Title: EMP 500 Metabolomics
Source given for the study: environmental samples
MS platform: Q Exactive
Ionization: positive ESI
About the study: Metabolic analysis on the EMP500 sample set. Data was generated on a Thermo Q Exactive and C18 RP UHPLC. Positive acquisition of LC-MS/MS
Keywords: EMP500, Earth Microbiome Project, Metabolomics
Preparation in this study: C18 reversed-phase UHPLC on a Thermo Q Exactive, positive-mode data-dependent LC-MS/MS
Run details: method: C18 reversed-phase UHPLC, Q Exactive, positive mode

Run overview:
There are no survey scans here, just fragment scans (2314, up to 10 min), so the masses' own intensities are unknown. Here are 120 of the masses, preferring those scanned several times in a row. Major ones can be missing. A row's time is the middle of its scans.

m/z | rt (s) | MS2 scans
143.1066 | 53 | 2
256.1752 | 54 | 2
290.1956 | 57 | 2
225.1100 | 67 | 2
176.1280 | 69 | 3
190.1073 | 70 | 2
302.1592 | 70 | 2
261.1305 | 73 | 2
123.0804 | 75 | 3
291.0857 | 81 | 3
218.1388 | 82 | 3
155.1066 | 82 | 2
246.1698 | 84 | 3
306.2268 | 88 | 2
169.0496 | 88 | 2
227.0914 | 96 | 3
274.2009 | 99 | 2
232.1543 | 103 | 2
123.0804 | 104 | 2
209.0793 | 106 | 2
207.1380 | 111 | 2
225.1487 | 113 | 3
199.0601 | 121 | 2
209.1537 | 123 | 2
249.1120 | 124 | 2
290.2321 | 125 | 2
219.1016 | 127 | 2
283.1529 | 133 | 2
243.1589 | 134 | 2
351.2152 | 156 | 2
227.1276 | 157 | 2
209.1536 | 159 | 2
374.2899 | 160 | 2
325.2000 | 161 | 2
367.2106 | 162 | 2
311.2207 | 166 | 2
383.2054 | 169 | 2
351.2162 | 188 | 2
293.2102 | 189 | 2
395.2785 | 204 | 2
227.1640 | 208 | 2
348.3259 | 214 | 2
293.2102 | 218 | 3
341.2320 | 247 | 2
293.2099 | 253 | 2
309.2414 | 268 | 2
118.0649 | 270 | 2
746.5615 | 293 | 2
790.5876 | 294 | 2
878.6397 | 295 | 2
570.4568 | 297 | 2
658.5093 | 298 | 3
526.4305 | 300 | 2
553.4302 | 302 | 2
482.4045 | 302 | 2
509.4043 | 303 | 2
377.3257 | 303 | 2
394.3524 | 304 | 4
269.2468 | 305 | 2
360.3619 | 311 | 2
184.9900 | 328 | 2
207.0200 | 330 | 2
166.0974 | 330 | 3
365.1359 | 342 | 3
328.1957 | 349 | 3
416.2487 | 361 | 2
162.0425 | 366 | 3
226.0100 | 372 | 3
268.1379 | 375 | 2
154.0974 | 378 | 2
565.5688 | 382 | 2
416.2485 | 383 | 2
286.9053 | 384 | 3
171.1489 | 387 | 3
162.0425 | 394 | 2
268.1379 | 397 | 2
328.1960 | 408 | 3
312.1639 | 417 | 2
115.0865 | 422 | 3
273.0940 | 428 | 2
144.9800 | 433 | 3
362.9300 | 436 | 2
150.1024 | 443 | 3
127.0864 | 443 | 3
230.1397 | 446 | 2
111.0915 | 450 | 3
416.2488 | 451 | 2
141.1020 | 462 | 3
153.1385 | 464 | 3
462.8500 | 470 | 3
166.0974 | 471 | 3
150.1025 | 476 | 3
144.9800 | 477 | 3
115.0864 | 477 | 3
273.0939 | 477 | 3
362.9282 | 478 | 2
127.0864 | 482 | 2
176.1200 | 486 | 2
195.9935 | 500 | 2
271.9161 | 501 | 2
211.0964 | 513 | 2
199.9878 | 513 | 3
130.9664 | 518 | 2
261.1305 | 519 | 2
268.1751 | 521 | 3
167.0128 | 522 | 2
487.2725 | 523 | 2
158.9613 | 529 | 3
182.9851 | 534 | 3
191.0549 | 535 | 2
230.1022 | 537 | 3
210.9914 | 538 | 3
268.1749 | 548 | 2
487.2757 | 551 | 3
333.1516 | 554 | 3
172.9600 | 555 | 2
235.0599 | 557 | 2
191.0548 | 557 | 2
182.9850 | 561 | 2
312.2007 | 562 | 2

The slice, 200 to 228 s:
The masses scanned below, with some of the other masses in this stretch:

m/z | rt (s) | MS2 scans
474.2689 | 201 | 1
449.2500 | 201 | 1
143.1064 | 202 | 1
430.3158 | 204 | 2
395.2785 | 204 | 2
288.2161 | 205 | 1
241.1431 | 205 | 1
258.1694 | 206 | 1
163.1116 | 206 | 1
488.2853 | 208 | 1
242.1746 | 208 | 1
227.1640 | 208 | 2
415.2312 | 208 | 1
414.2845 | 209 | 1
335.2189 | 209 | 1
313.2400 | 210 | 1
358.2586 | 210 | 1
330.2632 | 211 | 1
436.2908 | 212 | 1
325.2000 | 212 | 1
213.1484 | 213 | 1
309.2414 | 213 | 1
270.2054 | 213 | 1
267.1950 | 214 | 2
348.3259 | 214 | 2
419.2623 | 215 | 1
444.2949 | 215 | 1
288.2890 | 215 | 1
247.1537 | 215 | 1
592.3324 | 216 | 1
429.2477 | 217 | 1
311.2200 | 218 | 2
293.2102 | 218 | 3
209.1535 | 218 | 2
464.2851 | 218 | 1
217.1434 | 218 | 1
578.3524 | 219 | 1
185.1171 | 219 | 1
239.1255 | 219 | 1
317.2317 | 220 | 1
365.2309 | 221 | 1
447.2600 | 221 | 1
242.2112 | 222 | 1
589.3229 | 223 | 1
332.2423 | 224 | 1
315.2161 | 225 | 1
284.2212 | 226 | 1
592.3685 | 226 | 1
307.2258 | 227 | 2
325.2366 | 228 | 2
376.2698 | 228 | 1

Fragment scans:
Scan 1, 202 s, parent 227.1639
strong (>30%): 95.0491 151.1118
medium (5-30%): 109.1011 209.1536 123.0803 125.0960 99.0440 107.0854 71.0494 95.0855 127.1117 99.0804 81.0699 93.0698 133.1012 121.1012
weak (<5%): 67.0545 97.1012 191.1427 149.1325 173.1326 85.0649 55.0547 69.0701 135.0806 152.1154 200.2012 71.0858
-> Likely formula C13H22O3 ([M+H]+, ion C13H23O3+).
Fragment ions:
55.0547: C4H7+
67.0545: C5H7+
71.0494: C4H7O+
81.0699: C6H9+
85.0649: C5H9O+
93.0698: C7H9+
95.0491: C6H7O+
95.0855: C7H11+
97.1012: C7H13+
99.0440: C5H7O2+
99.0804: C6H11O+
107.0854: C8H11+
109.1011: C8H13+
121.1012: C9H13+
123.0803: C8H11O+
125.0960: C8H13O+
127.1117: C8H15O+
133.1012: C10H13+
149.1325: C11H17+ (loss of C2H6O3)
151.1118: C10H15O+ (loss of C3H8O2)
173.1326: C13H17+ (loss of 3 H2O)
191.1427: C13H19O+ (loss of 2 H2O)
209.1536: C13H21O2+ (loss of H2O)

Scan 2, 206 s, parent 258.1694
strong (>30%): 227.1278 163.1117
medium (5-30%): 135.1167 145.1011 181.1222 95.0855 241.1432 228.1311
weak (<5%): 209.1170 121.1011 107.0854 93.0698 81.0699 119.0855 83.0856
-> Composition C13H24NO4+; not identified further.
Fragment ions:
93.0698: C7H9+
95.0855: C7H11+
107.0854: C8H11+
121.1011: C9H13+
135.1167: C10H15+
145.1011: C11H13+
163.1117: C11H15O+
181.1222: C11H17O2+ (loss of C2H7NO2)
209.1170: C12H17O3+
227.1278: C12H19O4+ (loss of CH5N)
241.1432: C13H21O4+ (loss of NH3)

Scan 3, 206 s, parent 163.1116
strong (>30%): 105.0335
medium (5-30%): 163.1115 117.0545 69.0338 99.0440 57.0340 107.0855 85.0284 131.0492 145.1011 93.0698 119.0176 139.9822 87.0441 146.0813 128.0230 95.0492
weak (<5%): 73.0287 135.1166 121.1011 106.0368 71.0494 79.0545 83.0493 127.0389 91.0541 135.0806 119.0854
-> Composition C11H15O+; not identified further.
Fragment ions:
57.0340: C3H5O+
69.0338: C4H5O+ (loss of C7H10)
71.0494: C4H7O+ (loss of C7H8)
79.0545: C6H7+ (loss of C5H8O)
83.0493: C5H7O+ (loss of C6H8)
93.0698: C7H9+ (loss of C4H6O)
95.0492: C6H7O+ (loss of C5H8)
105.0335: C7H5O+ (loss of C4H10)
107.0855: C8H11+ (loss of C3H4O)
121.1011: C9H13+ (loss of C2H2O)
135.1166: C10H15+ (loss of CO)
145.1011: C11H13+ (loss of H2O)
163.1115: C11H15O+ (precursor)

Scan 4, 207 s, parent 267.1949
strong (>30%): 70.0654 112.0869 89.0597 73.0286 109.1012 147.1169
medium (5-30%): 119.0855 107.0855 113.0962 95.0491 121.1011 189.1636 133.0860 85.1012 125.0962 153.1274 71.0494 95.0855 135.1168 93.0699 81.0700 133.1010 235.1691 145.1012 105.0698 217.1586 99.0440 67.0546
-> Neutral losses: CH4O to 235.1691. Low-mass fragments fit 147.1169 C11H15+, 135.1168 C10H15+, 133.1010 C10H13+, 121.1011 C9H13+, 119.0855 C9H11+, 109.1012 C8H13+, 107.0855 C8H11+, 105.0698 C8H9+, 95.0855 C7H11+, 93.0699 C7H9+, 89.0597 C4H9O2+, 85.1012 C6H13+, 81.0700 C6H9+, 73.0286 C3H5O2+, 71.0494 C4H7O+, 67.0546 C5H7+.

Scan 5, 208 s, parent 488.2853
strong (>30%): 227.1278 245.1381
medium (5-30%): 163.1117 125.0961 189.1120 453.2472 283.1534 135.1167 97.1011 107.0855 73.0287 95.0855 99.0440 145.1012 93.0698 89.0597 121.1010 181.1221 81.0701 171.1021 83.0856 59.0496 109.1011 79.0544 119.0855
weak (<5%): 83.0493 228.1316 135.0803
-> Likely formula C24H38O9 ([M+NH4]+, ion C24H42NO9+). This ion alone may not settle the call.
Fragment ions:
59.0496: C3H7O+
73.0287: C3H5O2+
79.0544: C6H7+
81.0701: C6H9+
83.0493: C5H7O+
83.0856: C6H11+
89.0597: C4H9O2+
93.0698: C7H9+
95.0855: C7H11+
97.1011: C7H13+
99.0440: C5H7O2+
107.0855: C8H11+
109.1011: C8H13+
119.0855: C9H11+
121.1010: C9H13+
125.0961: C8H13O+
135.0803: C9H11O+
135.1167: C10H15+
145.1012: C11H13+
163.1117: C11H15O+
171.1021: C9H15O3+
181.1221: C11H17O2+
189.1120: C9H17O4+
227.1278: C12H19O4+
245.1381: C12H21O5+
283.1534: C15H23O5+
453.2472: C24H37O8+ (loss of H2O + NH3)

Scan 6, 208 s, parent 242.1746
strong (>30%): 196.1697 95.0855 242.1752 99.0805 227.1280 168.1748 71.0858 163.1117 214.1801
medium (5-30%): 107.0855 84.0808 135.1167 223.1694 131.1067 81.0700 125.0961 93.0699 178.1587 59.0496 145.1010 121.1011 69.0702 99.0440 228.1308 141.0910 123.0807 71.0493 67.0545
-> Likely formula C13H23NO3 ([M+H]+, ion C13H24NO3+).
Fragment ions:
59.0496: C3H7O+
67.0545: C5H7+
69.0702: C5H9+
71.0493: C4H7O+
71.0858: C5H11+
81.0700: C6H9+
84.0808: C5H10N+
93.0699: C7H9+
95.0855: C7H11+
99.0440: C5H7O2+
99.0805: C6H11O+
107.0855: C8H11+
121.1011: C9H13+
123.0807: C8H11O+
125.0961: C8H13O+
131.1067: C7H15O2+
135.1167: C10H15+
141.0910: C8H13O2+
145.1010: C11H13+
163.1117: C11H15O+
168.1748: C11H22N+ (loss of C2H2O3)
178.1587: C12H20N+ (loss of CH2O2 + H2O)
196.1697: C12H22NO+ (loss of CH2O2)
214.1801: C12H24NO2+ (loss of CO)
242.1752: C13H24NO3+ (precursor)

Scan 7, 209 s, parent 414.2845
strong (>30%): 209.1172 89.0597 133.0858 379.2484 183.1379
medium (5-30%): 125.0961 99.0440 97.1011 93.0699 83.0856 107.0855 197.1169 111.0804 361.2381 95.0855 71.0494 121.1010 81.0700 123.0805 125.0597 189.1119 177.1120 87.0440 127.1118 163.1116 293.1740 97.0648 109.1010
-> Likely formula C22H36O6 ([M+NH4]+, ion C22H40NO6+).
Fragment ions:
71.0494: C4H7O+
81.0700: C6H9+
83.0856: C6H11+
87.0440: C4H7O2+
93.0699: C7H9+
95.0855: C7H11+
97.0648: C6H9O+
97.1011: C7H13+
99.0440: C5H7O2+
107.0855: C8H11+
109.1010: C8H13+
111.0804: C7H11O+
121.1010: C9H13+
123.0805: C8H11O+
125.0597: C7H9O2+
125.0961: C8H13O+
127.1118: C8H15O+
163.1116: C11H15O+
183.1379: C11H19O2+
189.1119: C9H17O4+
197.1169: C11H17O3+
209.1172: C12H17O3+
361.2381: C22H33O4+ (loss of 2 H2O + NH3)
379.2484: C22H35O5+ (loss of H2O + NH3)

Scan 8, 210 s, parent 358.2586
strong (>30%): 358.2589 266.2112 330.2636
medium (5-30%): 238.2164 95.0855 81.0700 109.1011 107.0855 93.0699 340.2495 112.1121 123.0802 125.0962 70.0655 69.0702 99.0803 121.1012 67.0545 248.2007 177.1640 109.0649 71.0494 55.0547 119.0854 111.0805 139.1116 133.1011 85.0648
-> Composition C19H36NO5+; not identified further.
Fragment ions:
55.0547: C4H7+
67.0545: C5H7+
69.0702: C5H9+
70.0655: C4H8N+
71.0494: C4H7O+
81.0700: C6H9+
85.0648: C5H9O+
93.0699: C7H9+
95.0855: C7H11+
99.0803: C6H11O+
107.0855: C8H11+
109.0649: C7H9O+
109.1011: C8H13+
111.0805: C7H11O+
112.1121: C7H14N+
119.0854: C9H11+
121.1012: C9H13+
123.0802: C8H11O+
125.0962: C8H13O+
133.1011: C10H13+
139.1116: C9H15O+
177.1640: C13H21+
238.2164: C15H28NO+
248.2007: C16H26NO+
266.2112: C16H28NO2+ (loss of C3H8O3)
330.2636: C18H36NO4+ (loss of CO)
340.2495: C19H34NO4+ (loss of H2O)
358.2589: C19H36NO5+ (precursor)

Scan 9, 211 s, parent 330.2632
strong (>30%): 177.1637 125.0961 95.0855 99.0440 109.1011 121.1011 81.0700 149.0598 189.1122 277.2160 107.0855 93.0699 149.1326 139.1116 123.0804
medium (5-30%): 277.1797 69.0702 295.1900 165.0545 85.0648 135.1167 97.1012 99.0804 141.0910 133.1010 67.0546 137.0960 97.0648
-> Likely formula C18H32O4 ([M+NH4]+, ion C18H36NO4+).
Fragment ions:
67.0546: C5H7+
69.0702: C5H9+
81.0700: C6H9+
85.0648: C5H9O+
93.0699: C7H9+
95.0855: C7H11+
97.0648: C6H9O+
97.1012: C7H13+
99.0440: C5H7O2+
99.0804: C6H11O+
107.0855: C8H11+
109.1011: C8H13+
121.1011: C9H13+
123.0804: C8H11O+
125.0961: C8H13O+
133.1010: C10H13+
135.1167: C10H15+
137.0960: C9H13O+
139.1116: C9H15O+
141.0910: C8H13O2+
149.0598: C9H9O2+
149.1326: C11H17+
177.1637: C13H21+
189.1122: C9H17O4+
277.2160: C18H29O2+ (loss of 2 H2O + NH3)

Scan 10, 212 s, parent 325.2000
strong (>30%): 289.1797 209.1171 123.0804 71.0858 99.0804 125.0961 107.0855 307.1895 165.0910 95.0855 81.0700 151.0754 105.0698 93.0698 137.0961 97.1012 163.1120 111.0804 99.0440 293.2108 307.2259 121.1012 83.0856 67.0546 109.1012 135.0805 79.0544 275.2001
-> Composition C18H29O5+; not identified further.
Fragment ions:
67.0546: C5H7+
71.0858: C5H11+
79.0544: C6H7+
81.0700: C6H9+
83.0856: C6H11+
93.0698: C7H9+
95.0855: C7H11+
97.1012: C7H13+
99.0440: C5H7O2+
99.0804: C6H11O+
105.0698: C8H9+
107.0855: C8H11+
109.1012: C8H13+
111.0804: C7H11O+
121.1012: C9H13+
123.0804: C8H11O+
125.0961: C8H13O+
135.0805: C9H11O+
137.0961: C9H13O+
151.0754: C9H11O2+
163.1120: C11H15O+
165.0910: C10H13O2+
209.1171: C12H17O3+
289.1797: C18H25O3+ (loss of 2 H2O)
307.1895: C18H27O4+ (loss of H2O)

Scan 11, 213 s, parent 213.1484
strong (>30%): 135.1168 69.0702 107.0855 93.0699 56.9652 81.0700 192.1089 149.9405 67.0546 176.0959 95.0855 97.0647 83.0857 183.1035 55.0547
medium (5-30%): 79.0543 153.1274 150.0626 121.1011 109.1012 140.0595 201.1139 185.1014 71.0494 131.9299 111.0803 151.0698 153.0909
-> Composition C12H21O3+; not identified further.
Fragment ions:
55.0547: C4H7+
67.0546: C5H7+
69.0702: C5H9+
71.0494: C4H7O+
79.0543: C6H7+
81.0700: C6H9+
83.0857: C6H11+
93.0699: C7H9+
95.0855: C7H11+
97.0647: C6H9O+
107.0855: C8H11+
109.1012: C8H13+
111.0803: C7H11O+
121.1011: C9H13+ (loss of C3H8O3)
135.1168: C10H15+ (loss of C2H6O3)
153.0909: C9H13O2+ (loss of C3H8O)
153.1274: C10H17O+ (loss of C2H4O2)

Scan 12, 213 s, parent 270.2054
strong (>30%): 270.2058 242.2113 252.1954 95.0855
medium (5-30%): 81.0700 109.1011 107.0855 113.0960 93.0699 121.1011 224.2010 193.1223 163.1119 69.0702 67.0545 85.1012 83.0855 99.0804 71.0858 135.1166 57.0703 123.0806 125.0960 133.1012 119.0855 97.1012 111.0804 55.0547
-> Composition C15H28NO3+; not identified further.
Fragment ions:
55.0547: C4H7+
57.0703: C4H9+
67.0545: C5H7+
69.0702: C5H9+
71.0858: C5H11+
81.0700: C6H9+
83.0855: C6H11+
85.1012: C6H13+
93.0699: C7H9+
95.0855: C7H11+
97.1012: C7H13+
99.0804: C6H11O+
107.0855: C8H11+
109.1011: C8H13+
111.0804: C7H11O+
113.0960: C7H13O+
119.0855: C9H11+
121.1011: C9H13+
123.0806: C8H11O+
125.0960: C8H13O+
133.1012: C10H13+
135.1166: C10H15+
193.1223: C12H17O2+
224.2010: C14H26NO+ (loss of CH2O2)
242.2113: C14H28NO2+ (loss of CO)
252.1954: C15H26NO2+ (loss of H2O)
270.2058: C15H28NO3+ (precursor)

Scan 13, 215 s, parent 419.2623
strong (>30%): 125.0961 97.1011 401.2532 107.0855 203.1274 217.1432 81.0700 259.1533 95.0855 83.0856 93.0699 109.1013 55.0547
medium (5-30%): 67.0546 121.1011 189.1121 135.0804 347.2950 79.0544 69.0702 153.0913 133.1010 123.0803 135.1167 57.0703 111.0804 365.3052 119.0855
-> Likely formula C21H38O8 ([M+H]+, ion C21H39O8+).
Fragment ions:
55.0547: C4H7+
57.0703: C4H9+
67.0546: C5H7+
69.0702: C5H9+
79.0544: C6H7+
81.0700: C6H9+
83.0856: C6H11+
93.0699: C7H9+
95.0855: C7H11+
97.1011: C7H13+
107.0855: C8H11+
109.1013: C8H13+
111.0804: C7H11O+
119.0855: C9H11+
121.1011: C9H13+
123.0803: C8H11O+
125.0961: C8H13O+
133.1010: C10H13+
135.0804: C9H11O+
135.1167: C10H15+
153.0913: C9H13O2+
189.1121: C9H17O4+
203.1274: C10H19O4+
217.1432: C11H21O4+
259.1533: C13H23O5+
401.2532: C21H37O7+ (loss of H2O)

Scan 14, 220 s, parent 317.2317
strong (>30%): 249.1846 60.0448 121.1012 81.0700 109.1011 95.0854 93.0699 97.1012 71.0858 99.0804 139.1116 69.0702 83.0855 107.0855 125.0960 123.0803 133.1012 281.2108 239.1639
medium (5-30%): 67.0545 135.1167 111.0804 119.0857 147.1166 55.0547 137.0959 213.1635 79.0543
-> Likely formula C17H32O5 ([M+H]+, ion C17H33O5+).
Fragment ions:
55.0547: C4H7+
67.0545: C5H7+
69.0702: C5H9+
71.0858: C5H11+
79.0543: C6H7+
81.0700: C6H9+
83.0855: C6H11+
93.0699: C7H9+
95.0854: C7H11+
97.1012: C7H13+
99.0804: C6H11O+
107.0855: C8H11+
109.1011: C8H13+
111.0804: C7H11O+
119.0857: C9H11+
121.1012: C9H13+
123.0803: C8H11O+
125.0960: C8H13O+
133.1012: C10H13+
135.1167: C10H15+
137.0959: C9H13O+
139.1116: C9H15O+
147.1166: C11H15+
213.1635: C16H21+
239.1639: C14H23O3+
249.1846: C16H25O2+
281.2108: C17H29O3+ (loss of 2 H2O)

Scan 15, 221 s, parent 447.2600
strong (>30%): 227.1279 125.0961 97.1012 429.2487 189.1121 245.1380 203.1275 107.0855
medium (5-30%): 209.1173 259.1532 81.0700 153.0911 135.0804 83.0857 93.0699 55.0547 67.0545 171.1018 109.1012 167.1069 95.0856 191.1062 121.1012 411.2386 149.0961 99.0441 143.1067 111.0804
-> Likely formula C22H38O9 ([M+H]+, ion C22H39O9+).
Fragment ions:
55.0547: C4H7+
67.0545: C5H7+
81.0700: C6H9+
83.0857: C6H11+
93.0699: C7H9+
95.0856: C7H11+
97.1012: C7H13+
99.0441: C5H7O2+
107.0855: C8H11+
109.1012: C8H13+
111.0804: C7H11O+
121.1012: C9H13+
125.0961: C8H13O+
135.0804: C9H11O+
143.1067: C8H15O2+
149.0961: C10H13O+
153.0911: C9H13O2+
167.1069: C10H15O2+
171.1018: C9H15O3+
189.1121: C9H17O4+
191.1062: C12H15O2+
203.1275: C10H19O4+
209.1173: C12H17O3+
227.1279: C12H19O4+
245.1380: C12H21O5+
259.1532: C13H23O5+
411.2386: C22H35O7+ (loss of 2 H2O)
429.2487: C22H37O8+ (loss of H2O)

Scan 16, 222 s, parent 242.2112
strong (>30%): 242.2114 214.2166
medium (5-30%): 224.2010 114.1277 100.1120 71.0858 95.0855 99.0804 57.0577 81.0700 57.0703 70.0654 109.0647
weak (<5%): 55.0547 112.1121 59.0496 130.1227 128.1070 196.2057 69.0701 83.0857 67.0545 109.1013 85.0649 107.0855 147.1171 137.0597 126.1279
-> Likely formula C14H27NO2 ([M+H]+, ion C14H28NO2+).
Fragment ions:
55.0547: C4H7+
57.0703: C4H9+
59.0496: C3H7O+
67.0545: C5H7+
69.0701: C5H9+
70.0654: C4H8N+
71.0858: C5H11+
81.0700: C6H9+
83.0857: C6H11+
85.0649: C5H9O+
95.0855: C7H11+
99.0804: C6H11O+
100.1120: C6H14N+
107.0855: C8H11+
109.0647: C7H9O+
109.1013: C8H13+
112.1121: C7H14N+
114.1277: C7H16N+
126.1279: C8H16N+
128.1070: C7H14NO+
130.1227: C7H16NO+
147.1171: C11H15+
196.2057: C13H26N+ (loss of CH2O2)
214.2166: C13H28NO+ (loss of CO)
224.2010: C14H26NO+ (loss of H2O)
242.2114: C14H28NO2+ (precursor)

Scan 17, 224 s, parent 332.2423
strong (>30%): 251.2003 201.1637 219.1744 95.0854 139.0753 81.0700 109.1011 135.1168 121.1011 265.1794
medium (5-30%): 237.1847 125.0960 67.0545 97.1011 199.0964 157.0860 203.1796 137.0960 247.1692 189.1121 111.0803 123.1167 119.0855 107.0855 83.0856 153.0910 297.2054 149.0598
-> Likely formula C17H30O5 ([M+NH4]+, ion C17H34NO5+).
Fragment ions:
67.0545: C5H7+
81.0700: C6H9+
83.0856: C6H11+
95.0854: C7H11+
97.1011: C7H13+
107.0855: C8H11+
109.1011: C8H13+
111.0803: C7H11O+
119.0855: C9H11+
121.1011: C9H13+
123.1167: C9H15+
125.0960: C8H13O+
135.1168: C10H15+
137.0960: C9H13O+
139.0753: C8H11O2+
149.0598: C9H9O2+
153.0910: C9H13O2+
157.0860: C8H13O3+
189.1121: C9H17O4+
201.1637: C15H21+
203.1796: C15H23+
219.1744: C15H23O+
237.1847: C15H25O2+
247.1692: C16H23O2+
251.2003: C16H27O2+
265.1794: C16H25O3+
297.2054: C17H29O4+ (loss of H2O + NH3)

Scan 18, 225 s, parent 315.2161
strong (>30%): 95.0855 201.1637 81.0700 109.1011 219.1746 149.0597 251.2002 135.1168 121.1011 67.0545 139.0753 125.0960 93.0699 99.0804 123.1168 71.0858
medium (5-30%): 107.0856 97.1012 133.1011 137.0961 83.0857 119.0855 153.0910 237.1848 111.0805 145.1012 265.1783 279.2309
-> Comes out with scan 17, and the two masses fit one molecule, C17H30O5, as [M+NH4]+ there and [M+H]+ here. So this ion is probably C17H31O5+.
Fragment ions:
67.0545: C5H7+
71.0858: C5H11+
81.0700: C6H9+
83.0857: C6H11+
93.0699: C7H9+
95.0855: C7H11+
97.1012: C7H13+
99.0804: C6H11O+
107.0856: C8H11+
109.1011: C8H13+
111.0805: C7H11O+
119.0855: C9H11+
121.1011: C9H13+
123.1168: C9H15+
125.0960: C8H13O+
133.1011: C10H13+
135.1168: C10H15+
137.0961: C9H13O+
139.0753: C8H11O2+
145.1012: C11H13+
149.0597: C9H9O2+
153.0910: C9H13O2+
201.1637: C15H21+
219.1746: C15H23O+
237.1848: C15H25O2+ (loss of C2H6O3)
251.2002: C16H27O2+ (loss of CH2O2 + H2O)
265.1783: C16H25O3+

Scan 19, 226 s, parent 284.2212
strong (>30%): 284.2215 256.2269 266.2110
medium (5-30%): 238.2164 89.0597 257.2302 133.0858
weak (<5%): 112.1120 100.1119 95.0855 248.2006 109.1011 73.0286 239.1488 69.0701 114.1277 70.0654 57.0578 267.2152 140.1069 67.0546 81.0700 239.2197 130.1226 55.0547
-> Composition C16H30NO3+; not identified further.
Fragment ions:
73.0286: C3H5O2+
95.0855: C7H11+
100.1119: C6H14N+
109.1011: C8H13+
112.1120: C7H14N+
238.2164: C15H28NO+ (loss of CH2O2)
248.2006: C16H26NO+ (loss of 2 H2O)
256.2269: C15H30NO2+ (loss of CO)
266.2110: C16H28NO2+ (loss of H2O)
284.2215: C16H30NO3+ (precursor)

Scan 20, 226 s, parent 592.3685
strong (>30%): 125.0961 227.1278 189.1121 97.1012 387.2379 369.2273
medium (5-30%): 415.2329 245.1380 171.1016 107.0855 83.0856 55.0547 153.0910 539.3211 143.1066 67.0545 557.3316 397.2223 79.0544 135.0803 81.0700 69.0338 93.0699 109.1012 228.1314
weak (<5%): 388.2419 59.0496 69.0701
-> Likely formula C29H50O11 ([M+NH4]+, ion C29H54NO11+).
Fragment ions:
55.0547: C4H7+
59.0496: C3H7O+
67.0545: C5H7+
69.0338: C4H5O+
69.0701: C5H9+
79.0544: C6H7+
81.0700: C6H9+
83.0856: C6H11+
93.0699: C7H9+
97.1012: C7H13+
107.0855: C8H11+
109.1012: C8H13+
125.0961: C8H13O+
135.0803: C9H11O+
143.1066: C8H15O2+
153.0910: C9H13O2+
171.1016: C9H15O3+
189.1121: C9H17O4+
227.1278: C12H19O4+
245.1380: C12H21O5+
369.2273: C20H33O6+
387.2379: C20H35O7+
415.2329: C21H35O8+
539.3211: C29H47O9+ (loss of 2 H2O + NH3)
557.3316: C29H49O10+ (loss of H2O + NH3)

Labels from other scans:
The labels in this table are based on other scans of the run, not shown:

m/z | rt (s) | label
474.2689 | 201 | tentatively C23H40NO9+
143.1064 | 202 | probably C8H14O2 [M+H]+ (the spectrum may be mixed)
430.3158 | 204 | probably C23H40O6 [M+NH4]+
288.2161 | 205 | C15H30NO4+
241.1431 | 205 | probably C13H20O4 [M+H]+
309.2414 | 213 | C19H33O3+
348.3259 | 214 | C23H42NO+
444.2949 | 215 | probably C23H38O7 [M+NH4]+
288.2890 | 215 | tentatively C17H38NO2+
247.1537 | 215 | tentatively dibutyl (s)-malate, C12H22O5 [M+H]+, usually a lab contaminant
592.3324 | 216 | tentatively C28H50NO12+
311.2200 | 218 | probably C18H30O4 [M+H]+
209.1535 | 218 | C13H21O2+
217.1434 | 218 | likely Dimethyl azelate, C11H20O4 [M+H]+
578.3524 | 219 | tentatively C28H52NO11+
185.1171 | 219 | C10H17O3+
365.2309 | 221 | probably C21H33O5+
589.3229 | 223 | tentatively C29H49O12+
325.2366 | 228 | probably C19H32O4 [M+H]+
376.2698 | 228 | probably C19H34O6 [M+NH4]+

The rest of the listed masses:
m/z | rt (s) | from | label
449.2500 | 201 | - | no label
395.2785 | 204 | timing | probably [M+H-H2O]+ of the molecule that gives 430.3158 (C23H40O6)
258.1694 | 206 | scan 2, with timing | probably [M+NH4]+ of the molecule that gives 241.1431 (C13H20O4)
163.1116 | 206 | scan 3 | C11H15O+
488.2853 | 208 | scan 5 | probably C24H38O9 [M+NH4]+
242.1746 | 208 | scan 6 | probably C13H23NO3 [M+H]+
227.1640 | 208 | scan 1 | probably C13H22O3 [M+H]+
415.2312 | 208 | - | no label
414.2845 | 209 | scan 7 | probably C22H36O6 [M+NH4]+
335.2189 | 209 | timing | probably [M+Na]+ of the molecule that gives 330.2632 (C18H32O4)
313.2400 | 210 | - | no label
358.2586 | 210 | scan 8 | C19H36NO5+
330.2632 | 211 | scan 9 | probably C18H32O4 [M+NH4]+
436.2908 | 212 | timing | probably [M+NH4]+ of the molecule that gives 419.2623 (C21H38O8)
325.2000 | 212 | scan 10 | C18H29O5+
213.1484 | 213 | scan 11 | C12H21O3+
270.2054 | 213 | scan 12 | C15H28NO3+
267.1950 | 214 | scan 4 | no label
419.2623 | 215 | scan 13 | probably C21H38O8 [M+H]+
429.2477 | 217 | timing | probably [M+H-H2O]+ of the molecule that gives 447.2600 (C22H38O9)
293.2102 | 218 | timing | probably [M+H-H2O]+ of the molecule that gives 311.2200 (C18H30O4)
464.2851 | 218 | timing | probably [M+NH4]+ of the molecule that gives 447.2600 (C22H38O9)
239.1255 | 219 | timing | probably [M+Na]+ of the molecule that gives 217.1434 (likely Dimethyl azelate)
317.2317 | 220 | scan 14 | probably C17H32O5 [M+H]+
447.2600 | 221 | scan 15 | probably C22H38O9 [M+H]+
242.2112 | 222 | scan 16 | probably C14H27NO2 [M+H]+
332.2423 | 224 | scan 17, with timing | probably [M+NH4]+ of the molecule that gives 315.2161 (C17H30O5)
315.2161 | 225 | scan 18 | probably C17H30O5 [M+H]+
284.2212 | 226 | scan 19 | C16H30NO3+
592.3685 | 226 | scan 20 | probably C29H50O11 [M+NH4]+
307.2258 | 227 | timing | probably [M+H-H2O]+ of the molecule that gives 325.2366 (C19H32O4)

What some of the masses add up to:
- At 204 s, 2 masses probably come from one molecule, C23H40O6: 430.3158 [M+NH4]+ and 395.2785 [M+H-H2O]+.
- At 205 s, 2 masses probably come from one molecule, C13H20O4: 241.1431 [M+H]+ and 258.1694 [M+NH4]+.
- At 211 s, 2 masses probably come from one molecule, C18H32O4: 330.2632 [M+NH4]+ and 335.2189 [M+Na]+.
- At 215 s, 2 masses probably come from one molecule, C21H38O8: 419.2623 [M+H]+ and 436.2908 [M+NH4]+.
- At 218 s, 2 masses probably come from one molecule, C18H30O4: 311.2200 [M+H]+ and 293.2102 [M+H-H2O]+.
- At 218 s, 2 masses probably come from one molecule, likely Dimethyl azelate (C11H20O4): 217.1434 [M+H]+ and 239.1255 [M+Na]+.
- At 221 s, 3 masses probably come from one molecule, C22H38O9: 447.2600 [M+H]+, 464.2851 [M+NH4]+ and 429.2477 [M+H-H2O]+.
- At 225 s, 2 masses probably come from one molecule, C17H30O5: 315.2161 [M+H]+ and 332.2423 [M+NH4]+.
- At 228 s, 2 masses probably come from one molecule, C19H32O4: 325.2366 [M+H]+ and 307.2258 [M+H-H2O]+.